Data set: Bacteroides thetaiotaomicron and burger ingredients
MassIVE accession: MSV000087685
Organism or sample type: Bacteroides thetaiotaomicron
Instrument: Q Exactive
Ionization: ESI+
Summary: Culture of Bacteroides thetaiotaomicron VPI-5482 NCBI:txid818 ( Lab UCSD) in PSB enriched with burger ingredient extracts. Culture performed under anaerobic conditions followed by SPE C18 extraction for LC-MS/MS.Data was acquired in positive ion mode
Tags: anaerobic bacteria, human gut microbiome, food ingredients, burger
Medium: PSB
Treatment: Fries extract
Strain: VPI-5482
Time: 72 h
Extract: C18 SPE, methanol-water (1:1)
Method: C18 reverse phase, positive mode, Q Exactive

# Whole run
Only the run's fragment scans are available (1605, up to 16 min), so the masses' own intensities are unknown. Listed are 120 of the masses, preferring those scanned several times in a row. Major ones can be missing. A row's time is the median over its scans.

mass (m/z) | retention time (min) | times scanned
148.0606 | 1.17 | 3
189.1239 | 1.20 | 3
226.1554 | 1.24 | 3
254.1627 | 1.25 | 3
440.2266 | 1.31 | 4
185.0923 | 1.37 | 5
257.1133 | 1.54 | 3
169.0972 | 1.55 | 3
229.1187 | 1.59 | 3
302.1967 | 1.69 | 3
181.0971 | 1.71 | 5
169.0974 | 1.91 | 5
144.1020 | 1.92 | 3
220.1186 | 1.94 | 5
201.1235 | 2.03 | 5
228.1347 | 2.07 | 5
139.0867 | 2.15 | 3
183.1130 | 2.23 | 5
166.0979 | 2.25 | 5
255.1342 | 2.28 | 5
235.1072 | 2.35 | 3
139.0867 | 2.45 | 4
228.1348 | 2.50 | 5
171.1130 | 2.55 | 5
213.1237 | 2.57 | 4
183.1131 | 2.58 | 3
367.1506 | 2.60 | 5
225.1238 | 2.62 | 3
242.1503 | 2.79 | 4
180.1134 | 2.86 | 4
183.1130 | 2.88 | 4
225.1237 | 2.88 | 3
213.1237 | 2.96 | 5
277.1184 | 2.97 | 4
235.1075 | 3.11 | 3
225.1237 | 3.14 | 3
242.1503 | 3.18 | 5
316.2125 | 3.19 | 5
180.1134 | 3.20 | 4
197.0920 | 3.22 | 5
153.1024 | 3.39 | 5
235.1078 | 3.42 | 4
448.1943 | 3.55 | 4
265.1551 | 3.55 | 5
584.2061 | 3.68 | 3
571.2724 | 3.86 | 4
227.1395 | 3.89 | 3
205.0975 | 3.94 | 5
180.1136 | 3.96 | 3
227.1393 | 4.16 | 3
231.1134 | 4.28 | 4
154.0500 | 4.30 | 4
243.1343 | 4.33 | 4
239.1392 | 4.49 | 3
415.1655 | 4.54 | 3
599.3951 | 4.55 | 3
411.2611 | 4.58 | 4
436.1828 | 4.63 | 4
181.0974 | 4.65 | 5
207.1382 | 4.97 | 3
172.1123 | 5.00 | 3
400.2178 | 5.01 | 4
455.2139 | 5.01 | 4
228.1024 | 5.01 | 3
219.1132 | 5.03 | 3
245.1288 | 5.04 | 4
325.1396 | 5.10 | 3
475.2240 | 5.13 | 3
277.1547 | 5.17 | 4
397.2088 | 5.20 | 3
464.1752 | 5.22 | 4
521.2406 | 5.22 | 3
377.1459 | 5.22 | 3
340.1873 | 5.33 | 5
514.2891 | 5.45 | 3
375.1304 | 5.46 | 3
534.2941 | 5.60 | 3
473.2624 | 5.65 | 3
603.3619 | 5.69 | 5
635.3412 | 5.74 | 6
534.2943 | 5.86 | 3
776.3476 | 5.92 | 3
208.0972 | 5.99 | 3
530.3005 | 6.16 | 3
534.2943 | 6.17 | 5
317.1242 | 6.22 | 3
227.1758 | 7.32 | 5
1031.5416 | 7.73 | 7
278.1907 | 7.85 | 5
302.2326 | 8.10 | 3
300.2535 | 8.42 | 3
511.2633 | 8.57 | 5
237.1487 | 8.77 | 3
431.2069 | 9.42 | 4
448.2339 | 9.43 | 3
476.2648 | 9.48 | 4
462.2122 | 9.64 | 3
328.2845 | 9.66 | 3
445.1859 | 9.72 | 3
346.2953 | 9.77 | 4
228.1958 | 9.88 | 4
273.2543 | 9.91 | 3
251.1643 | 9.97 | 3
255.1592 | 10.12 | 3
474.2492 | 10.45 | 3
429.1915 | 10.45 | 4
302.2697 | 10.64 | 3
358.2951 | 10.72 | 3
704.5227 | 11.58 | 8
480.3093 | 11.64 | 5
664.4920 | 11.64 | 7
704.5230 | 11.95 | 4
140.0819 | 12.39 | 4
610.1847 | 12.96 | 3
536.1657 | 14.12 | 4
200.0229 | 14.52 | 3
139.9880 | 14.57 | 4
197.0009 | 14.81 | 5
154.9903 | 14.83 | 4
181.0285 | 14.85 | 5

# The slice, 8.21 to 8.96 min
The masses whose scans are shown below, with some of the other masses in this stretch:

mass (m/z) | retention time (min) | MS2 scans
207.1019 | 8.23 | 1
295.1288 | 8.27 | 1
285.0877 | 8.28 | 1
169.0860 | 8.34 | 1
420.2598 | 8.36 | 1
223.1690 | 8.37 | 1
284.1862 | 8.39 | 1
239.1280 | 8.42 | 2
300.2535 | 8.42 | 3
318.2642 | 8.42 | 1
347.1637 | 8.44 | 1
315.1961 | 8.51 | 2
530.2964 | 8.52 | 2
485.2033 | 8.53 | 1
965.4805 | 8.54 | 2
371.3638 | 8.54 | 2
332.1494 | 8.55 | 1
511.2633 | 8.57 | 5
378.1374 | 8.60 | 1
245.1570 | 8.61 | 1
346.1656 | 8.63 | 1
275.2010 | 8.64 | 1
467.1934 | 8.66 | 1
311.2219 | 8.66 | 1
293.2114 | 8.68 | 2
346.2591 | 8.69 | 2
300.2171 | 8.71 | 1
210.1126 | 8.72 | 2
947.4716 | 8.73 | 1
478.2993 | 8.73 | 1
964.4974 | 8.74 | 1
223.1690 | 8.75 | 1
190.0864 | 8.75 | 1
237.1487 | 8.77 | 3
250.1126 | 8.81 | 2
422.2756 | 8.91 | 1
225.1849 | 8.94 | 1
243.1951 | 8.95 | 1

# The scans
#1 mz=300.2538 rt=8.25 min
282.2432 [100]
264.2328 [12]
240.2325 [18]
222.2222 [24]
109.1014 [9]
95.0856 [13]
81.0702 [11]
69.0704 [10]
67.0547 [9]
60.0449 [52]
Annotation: Ion formula C17H34NO3+; adduct and structure open. Estimated probability 1.00.

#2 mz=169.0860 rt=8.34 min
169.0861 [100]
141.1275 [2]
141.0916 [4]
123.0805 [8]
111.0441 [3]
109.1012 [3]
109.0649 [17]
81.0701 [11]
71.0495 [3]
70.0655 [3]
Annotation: Ion C9H13O3+; neutral C9H12O3, RDBE 4; structure open.

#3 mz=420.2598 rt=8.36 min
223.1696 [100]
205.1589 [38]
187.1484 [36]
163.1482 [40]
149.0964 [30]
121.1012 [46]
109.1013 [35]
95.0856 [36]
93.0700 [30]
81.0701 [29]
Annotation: Ion formula C20H38NO8+; adduct and structure open. Estimated probability 1.00.

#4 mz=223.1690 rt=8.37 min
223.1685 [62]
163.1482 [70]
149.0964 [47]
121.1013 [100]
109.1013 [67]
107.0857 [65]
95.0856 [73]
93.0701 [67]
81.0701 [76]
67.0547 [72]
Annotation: Ion formula C14H23O2+; adduct and structure open. Estimated probability 1.00.

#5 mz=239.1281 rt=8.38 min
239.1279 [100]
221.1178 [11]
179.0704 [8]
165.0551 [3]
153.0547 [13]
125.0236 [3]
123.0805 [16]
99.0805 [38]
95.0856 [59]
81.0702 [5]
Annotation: Ion formula C13H19O4+; adduct and structure open. Estimated probability 1.00.

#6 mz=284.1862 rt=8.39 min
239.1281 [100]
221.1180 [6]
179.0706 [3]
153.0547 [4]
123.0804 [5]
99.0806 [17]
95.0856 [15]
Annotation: Ion formula C15H26NO4+; adduct and structure open. Estimated probability 0.99.

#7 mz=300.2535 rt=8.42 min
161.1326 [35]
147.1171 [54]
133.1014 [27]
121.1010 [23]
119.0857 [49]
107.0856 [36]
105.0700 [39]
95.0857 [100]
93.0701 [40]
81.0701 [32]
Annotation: Tentative composition C17H34NO3+. Estimated probability 0.80.

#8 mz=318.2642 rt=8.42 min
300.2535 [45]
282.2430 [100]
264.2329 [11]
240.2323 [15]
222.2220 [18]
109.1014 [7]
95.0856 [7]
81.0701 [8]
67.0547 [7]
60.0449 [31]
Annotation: Neutral losses: H2O to 300.2535, 2 H2O to 282.2430, 3 H2O to 264.2329. A weak lead: Cer 17:0;O3, C17H35NO4, [M+H]+. Estimated probability 0.59.

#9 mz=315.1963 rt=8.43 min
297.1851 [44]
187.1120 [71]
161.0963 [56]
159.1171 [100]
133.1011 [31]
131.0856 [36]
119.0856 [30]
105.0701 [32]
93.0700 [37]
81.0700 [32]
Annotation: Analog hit: 7alpha-Hydroxydehydrocostus lactone | C=C1CCC2(O)C(=C)C(=O)OC2C2C(=C)CCC12 | [M+H]+ | delta +68.0626 | +C5H8. That gives C20H26O3 ([M+H]+). The link is tentative.

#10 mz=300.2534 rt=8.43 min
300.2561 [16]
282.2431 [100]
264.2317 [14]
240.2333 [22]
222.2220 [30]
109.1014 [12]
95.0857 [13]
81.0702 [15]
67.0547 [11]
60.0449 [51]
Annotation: Appears at about the same time as scan 8, and together they fit one molecule, C17H35NO4, as [M+H]+ there and [M+H-H2O]+ here. The ion is then C17H34NO3+.

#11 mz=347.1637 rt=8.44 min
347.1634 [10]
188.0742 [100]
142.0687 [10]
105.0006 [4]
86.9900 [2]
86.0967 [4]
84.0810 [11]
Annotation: C15H27N2O5S+; most likely C15H26N2O5S as [M+H]+. No structure assigned. Estimated probability 0.99. Class: Carboxylic acids and derivatives.
Candidates for C15H26N2O5S [M+H]+, with the chance of each: CC(C)CC(NC(=O)C1(CC(C)C)NC(C(=O)O)CS1)C(=O)O (in silico): 11%; not listed: 89%

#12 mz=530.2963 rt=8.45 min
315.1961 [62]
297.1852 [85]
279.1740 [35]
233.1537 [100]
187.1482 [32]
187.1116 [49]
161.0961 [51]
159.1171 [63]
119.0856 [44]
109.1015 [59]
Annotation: Tentative composition C26H44NO10+. Estimated probability 0.65.

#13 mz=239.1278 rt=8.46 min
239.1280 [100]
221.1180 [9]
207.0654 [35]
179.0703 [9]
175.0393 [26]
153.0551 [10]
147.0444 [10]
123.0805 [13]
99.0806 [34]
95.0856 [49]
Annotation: Ion formula C13H19O4+; adduct and structure open. Estimated probability 1.00.

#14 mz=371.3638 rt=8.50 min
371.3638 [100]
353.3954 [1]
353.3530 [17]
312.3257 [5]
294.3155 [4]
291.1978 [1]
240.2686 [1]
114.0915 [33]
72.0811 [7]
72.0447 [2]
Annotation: C22H47N2O2+; most likely C22H46N2O2 as [M+H]+. No structure assigned. Estimated probability 0.99.

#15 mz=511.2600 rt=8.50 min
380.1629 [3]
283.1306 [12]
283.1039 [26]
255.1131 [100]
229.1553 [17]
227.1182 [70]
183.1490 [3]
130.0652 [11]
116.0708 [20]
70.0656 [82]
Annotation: Fragments with one fitting formula: 130.0652 C9H8N+, 116.0708 C5H10NO2+, 70.0656 C4H8N+. Often a marker: 70.0656 (proline immonium); isomers are possible.

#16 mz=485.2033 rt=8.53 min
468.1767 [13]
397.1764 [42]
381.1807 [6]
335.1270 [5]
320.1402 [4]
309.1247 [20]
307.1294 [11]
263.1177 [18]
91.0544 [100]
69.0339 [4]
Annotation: Ion formula C24H29N4O7+; adduct and structure open. Estimated probability 0.95.

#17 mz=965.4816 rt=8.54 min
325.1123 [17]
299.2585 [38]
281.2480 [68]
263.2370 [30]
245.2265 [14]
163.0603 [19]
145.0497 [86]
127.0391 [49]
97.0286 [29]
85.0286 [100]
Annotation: Tentative composition C42H77O24+. Another ion of the same compound would help confirm this. Estimated probability 0.53.

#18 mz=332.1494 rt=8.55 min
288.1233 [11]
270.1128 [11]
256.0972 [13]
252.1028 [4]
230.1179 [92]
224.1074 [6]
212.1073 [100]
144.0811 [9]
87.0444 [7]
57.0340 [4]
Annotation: C18H22NO5+; most likely C18H21NO5 as [M+H]+. No structure assigned. Estimated probability 0.99.

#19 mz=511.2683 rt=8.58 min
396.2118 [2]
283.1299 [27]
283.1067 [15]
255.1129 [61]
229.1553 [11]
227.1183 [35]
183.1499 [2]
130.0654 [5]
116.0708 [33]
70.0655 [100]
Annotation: Fragments with one fitting formula: 116.0708 C5H10NO2+, 70.0655 C4H8N+. Often a marker: 70.0655 (proline immonium); isomers are possible.

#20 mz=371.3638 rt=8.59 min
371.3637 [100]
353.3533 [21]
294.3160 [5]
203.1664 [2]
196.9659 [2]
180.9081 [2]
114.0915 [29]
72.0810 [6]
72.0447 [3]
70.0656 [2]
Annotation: C22H47N2O2+; most likely C22H46N2O2 as [M+H]+. No structure assigned. Estimated probability 0.98. Class: Carboxylic acids and derivatives.

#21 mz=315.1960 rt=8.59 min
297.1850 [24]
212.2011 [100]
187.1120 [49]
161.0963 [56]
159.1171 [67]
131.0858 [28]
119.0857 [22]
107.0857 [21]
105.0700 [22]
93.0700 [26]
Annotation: Neutral losses: H2O to 297.1850. Ion formula C20H27O3+; adduct and structure open. Estimated probability 0.99.

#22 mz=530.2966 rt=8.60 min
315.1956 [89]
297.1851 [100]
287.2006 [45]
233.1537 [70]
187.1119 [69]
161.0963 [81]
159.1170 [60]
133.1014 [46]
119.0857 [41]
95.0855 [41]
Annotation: Tentative composition C26H44NO10+. Estimated probability 0.65.

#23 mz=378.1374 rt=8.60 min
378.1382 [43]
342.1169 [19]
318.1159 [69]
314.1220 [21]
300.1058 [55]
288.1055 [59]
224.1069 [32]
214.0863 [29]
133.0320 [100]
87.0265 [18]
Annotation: C19H24NO5S+; most likely C19H23NO5S as [M+H]+. No structure assigned. Estimated probability 0.78.

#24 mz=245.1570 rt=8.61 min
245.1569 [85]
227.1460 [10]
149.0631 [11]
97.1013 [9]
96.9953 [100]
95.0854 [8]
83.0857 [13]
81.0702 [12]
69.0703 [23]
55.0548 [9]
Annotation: Neutral losses: H2O to 227.1460. Fragments with one fitting formula: 97.1013 C7H13+, 83.0857 C6H11+, 81.0702 C6H9+, 69.0703 C5H9+, 55.0548 C4H7+.

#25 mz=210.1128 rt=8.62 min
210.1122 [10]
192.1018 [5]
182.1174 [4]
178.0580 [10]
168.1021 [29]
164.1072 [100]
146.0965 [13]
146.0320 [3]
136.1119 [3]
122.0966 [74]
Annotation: C11H16NO3+; most likely C11H15NO3 as [M+H]+. No structure assigned. Estimated probability 0.99.
Candidates for C11H15NO3 [M+H]+, with the chance of each: CC(=O)c1cccn1C(C(=O)O)C(C)C (in silico): 13%; 3-methyl-2-(2-oxo-3H-azepin-1-yl)butanoic acid, CC(C)C(C(=O)O)N1C=CC=CCC1=O: 6%; not listed: 81%

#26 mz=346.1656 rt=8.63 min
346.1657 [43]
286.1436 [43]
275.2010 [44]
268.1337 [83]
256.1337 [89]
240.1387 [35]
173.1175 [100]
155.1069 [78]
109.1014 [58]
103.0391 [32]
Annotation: Ion formula C19H24NO5+; adduct and structure open. Estimated probability 0.98.

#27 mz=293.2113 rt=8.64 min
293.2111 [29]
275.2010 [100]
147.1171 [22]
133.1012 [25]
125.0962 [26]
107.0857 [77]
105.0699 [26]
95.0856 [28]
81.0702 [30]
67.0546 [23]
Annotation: Ion formula C18H29O3+; adduct and structure open. Estimated probability 1.00.

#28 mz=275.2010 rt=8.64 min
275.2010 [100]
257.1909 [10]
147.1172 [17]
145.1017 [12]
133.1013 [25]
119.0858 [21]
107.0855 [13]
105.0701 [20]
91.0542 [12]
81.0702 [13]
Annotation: Ion formula C18H27O2+; adduct and structure open. Estimated probability 1.00. Class: Fatty Acyls. Possibly formed in the source.

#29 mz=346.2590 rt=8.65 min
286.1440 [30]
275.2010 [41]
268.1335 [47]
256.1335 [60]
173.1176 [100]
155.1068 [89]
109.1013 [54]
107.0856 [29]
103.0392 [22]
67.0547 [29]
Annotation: C18H36NO5+; most likely C18H32O5 as [M+NH4]+. No structure assigned. Estimated probability 0.95. Class: Fatty Acyls.

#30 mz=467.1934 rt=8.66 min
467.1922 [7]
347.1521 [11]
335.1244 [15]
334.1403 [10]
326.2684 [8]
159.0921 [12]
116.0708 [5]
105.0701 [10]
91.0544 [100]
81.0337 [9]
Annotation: C24H27N4O6+; most likely C24H26N4O6 as [M+H]+. No structure assigned. Estimated probability 0.84.

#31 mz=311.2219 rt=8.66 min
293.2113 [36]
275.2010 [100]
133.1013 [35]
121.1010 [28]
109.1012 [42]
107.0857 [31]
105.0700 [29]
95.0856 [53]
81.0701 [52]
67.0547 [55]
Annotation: Comes out with scan 29, and the two masses fit one molecule, C18H32O5, as [M+NH4]+ there and [M+H-H2O]+ here. That would make the ion C18H31O4+.

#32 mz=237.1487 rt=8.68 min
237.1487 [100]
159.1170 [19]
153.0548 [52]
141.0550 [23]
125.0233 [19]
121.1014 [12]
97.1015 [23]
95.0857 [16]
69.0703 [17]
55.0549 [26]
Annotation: Ion formula C14H21O3+; adduct and structure open. Estimated probability 0.99.

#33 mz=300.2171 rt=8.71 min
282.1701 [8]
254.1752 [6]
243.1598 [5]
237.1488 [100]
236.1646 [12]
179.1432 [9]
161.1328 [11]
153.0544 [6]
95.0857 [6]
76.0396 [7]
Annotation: Ion formula C16H30NO4+; adduct and structure open. Estimated probability 0.95.

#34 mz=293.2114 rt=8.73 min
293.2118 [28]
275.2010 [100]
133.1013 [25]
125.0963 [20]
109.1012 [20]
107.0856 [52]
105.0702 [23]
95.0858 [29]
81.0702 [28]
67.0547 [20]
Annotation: Comes out with scan 29, and the two masses fit one molecule, C18H32O5, as [M+NH4]+ there and [M+H-2H2O]+ here. The ion is then C18H29O3+.

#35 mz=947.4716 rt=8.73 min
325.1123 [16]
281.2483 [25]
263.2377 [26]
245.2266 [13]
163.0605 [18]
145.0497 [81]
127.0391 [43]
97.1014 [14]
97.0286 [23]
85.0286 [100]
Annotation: Tentative composition C42H75O23+. Estimated probability 0.82.

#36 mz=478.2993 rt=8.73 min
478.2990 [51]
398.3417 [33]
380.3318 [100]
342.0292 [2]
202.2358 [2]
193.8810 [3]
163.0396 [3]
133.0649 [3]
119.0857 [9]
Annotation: Neutral losses: SO3 to 398.3417. C27H44NO4S+; most likely C27H43NO4S as [M+H]+. No structure assigned. Estimated probability 0.71.

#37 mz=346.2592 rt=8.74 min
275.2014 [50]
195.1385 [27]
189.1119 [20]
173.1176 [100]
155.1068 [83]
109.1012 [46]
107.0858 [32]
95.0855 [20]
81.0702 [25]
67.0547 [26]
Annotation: C18H36NO5+; most likely C18H32O5 as [M+NH4]+. No structure assigned. Estimated probability 0.97. Class: Fatty Acyls.

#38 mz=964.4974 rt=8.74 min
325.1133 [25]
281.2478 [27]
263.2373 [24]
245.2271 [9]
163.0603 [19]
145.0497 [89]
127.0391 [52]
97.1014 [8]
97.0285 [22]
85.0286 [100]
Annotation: Tentative composition C42H78NO23+. Another ion of the same compound would help confirm this. Estimated probability 0.71.

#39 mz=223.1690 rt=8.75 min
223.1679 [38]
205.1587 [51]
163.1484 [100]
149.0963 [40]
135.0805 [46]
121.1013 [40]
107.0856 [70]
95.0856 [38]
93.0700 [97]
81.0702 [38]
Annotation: Ion formula C14H23O2+; adduct and structure open. Estimated probability 1.00.

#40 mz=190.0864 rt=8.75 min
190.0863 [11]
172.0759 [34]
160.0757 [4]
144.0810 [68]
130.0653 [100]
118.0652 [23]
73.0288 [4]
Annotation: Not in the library, but it fragments like Indolelactic acid (O=C(O)C(O)Cc1c[nH]c2ccccc12) offset by -15.9949 = -O. That gives C11H11NO2 ([M+H]+). The link is tentative.

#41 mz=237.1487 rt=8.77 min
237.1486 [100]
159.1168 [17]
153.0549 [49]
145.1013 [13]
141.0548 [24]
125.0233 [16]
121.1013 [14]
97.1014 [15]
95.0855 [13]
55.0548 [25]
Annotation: Ion formula C14H21O3+; adduct and structure open. Estimated probability 0.99.

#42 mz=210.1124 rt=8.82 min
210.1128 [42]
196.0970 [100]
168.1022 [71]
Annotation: Tentative composition C11H16NO3+. Estimated probability 0.68.

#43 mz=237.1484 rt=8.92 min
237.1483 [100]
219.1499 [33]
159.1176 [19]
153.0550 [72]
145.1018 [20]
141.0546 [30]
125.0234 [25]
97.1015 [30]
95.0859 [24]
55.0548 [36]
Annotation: Ion formula C14H21O3+; adduct and structure open. Possibly formed in the source. Estimated probability 0.99.

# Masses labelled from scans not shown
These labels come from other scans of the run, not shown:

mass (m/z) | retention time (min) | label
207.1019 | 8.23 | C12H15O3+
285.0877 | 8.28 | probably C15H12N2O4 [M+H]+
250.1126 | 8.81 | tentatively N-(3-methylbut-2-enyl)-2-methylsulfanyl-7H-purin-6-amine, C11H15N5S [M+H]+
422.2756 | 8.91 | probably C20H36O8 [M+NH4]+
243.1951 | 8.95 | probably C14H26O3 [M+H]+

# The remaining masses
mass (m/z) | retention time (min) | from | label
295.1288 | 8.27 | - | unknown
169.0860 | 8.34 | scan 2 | C9H13O3+
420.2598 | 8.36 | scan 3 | C20H38NO8+
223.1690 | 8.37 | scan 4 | C14H23O2+
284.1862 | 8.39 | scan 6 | C15H26NO4+
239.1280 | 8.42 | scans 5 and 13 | C13H19O4+
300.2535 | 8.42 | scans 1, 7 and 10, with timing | probably [M+H-H2O]+ of the molecule that gives 318.2642 (tentatively Cer 17:0;O3)
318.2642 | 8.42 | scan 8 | tentatively Cer 17:0;O3, C17H35NO4 [M+H]+
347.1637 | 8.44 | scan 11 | probably C15H26N2O5S [M+H]+
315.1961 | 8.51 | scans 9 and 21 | probably C20H26O3 [M+H]+
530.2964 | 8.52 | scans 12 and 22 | tentatively C26H44NO10+
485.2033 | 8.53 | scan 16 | C24H29N4O7+
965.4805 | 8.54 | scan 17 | tentatively C42H77O24+
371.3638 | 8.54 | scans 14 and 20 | probably C22H46N2O2 [M+H]+
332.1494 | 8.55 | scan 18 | probably C18H21NO5 [M+H]+
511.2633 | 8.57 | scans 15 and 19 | unknown
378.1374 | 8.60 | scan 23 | probably C19H23NO5S [M+H]+
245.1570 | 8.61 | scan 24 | unknown
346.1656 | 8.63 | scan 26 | C19H24NO5+
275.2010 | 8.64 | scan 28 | C18H27O2+
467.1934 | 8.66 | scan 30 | probably C24H26N4O6 [M+H]+
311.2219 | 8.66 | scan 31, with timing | probably [M+H-H2O]+ of the molecule that gives 346.2591 (C18H32O5)
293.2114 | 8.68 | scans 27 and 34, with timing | probably [M+H-2H2O]+ of the molecule that gives 346.2591 (C18H32O5)
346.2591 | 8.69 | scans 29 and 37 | probably C18H32O5 [M+NH4]+
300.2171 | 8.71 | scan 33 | C16H30NO4+
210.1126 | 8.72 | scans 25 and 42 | probably C11H15NO3 [M+H]+
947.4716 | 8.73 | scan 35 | tentatively C42H75O23+
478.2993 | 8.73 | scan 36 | probably C27H43NO4S [M+H]+
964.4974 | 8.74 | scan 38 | tentatively C42H78NO23+
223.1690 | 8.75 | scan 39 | C14H23O2+
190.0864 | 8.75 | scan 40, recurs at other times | probably C11H11NO2 [M+H]+ (perhaps background, or a peak's tail)
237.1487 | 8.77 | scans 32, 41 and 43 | C14H21O3+
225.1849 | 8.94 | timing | probably [M+H-H2O]+ of the molecule that gives 243.1951 (C14H26O3)

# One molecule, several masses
- At 8.42 min, 2 masses probably come from one molecule, tentatively Cer 17:0;O3 (C17H35NO4): 318.2642 [M+H]+ and 300.2535 [M+H-H2O]+.
- At 8.69 min, 3 masses probably come from one molecule, C18H32O5: 346.2591 [M+NH4]+, 311.2219 [M+H-H2O]+ and 293.2114 [M+H-2H2O]+.
- At 8.95 min, 2 masses probably come from one molecule, C14H26O3: 243.1951 [M+H]+ and 225.1849 [M+H-H2O]+.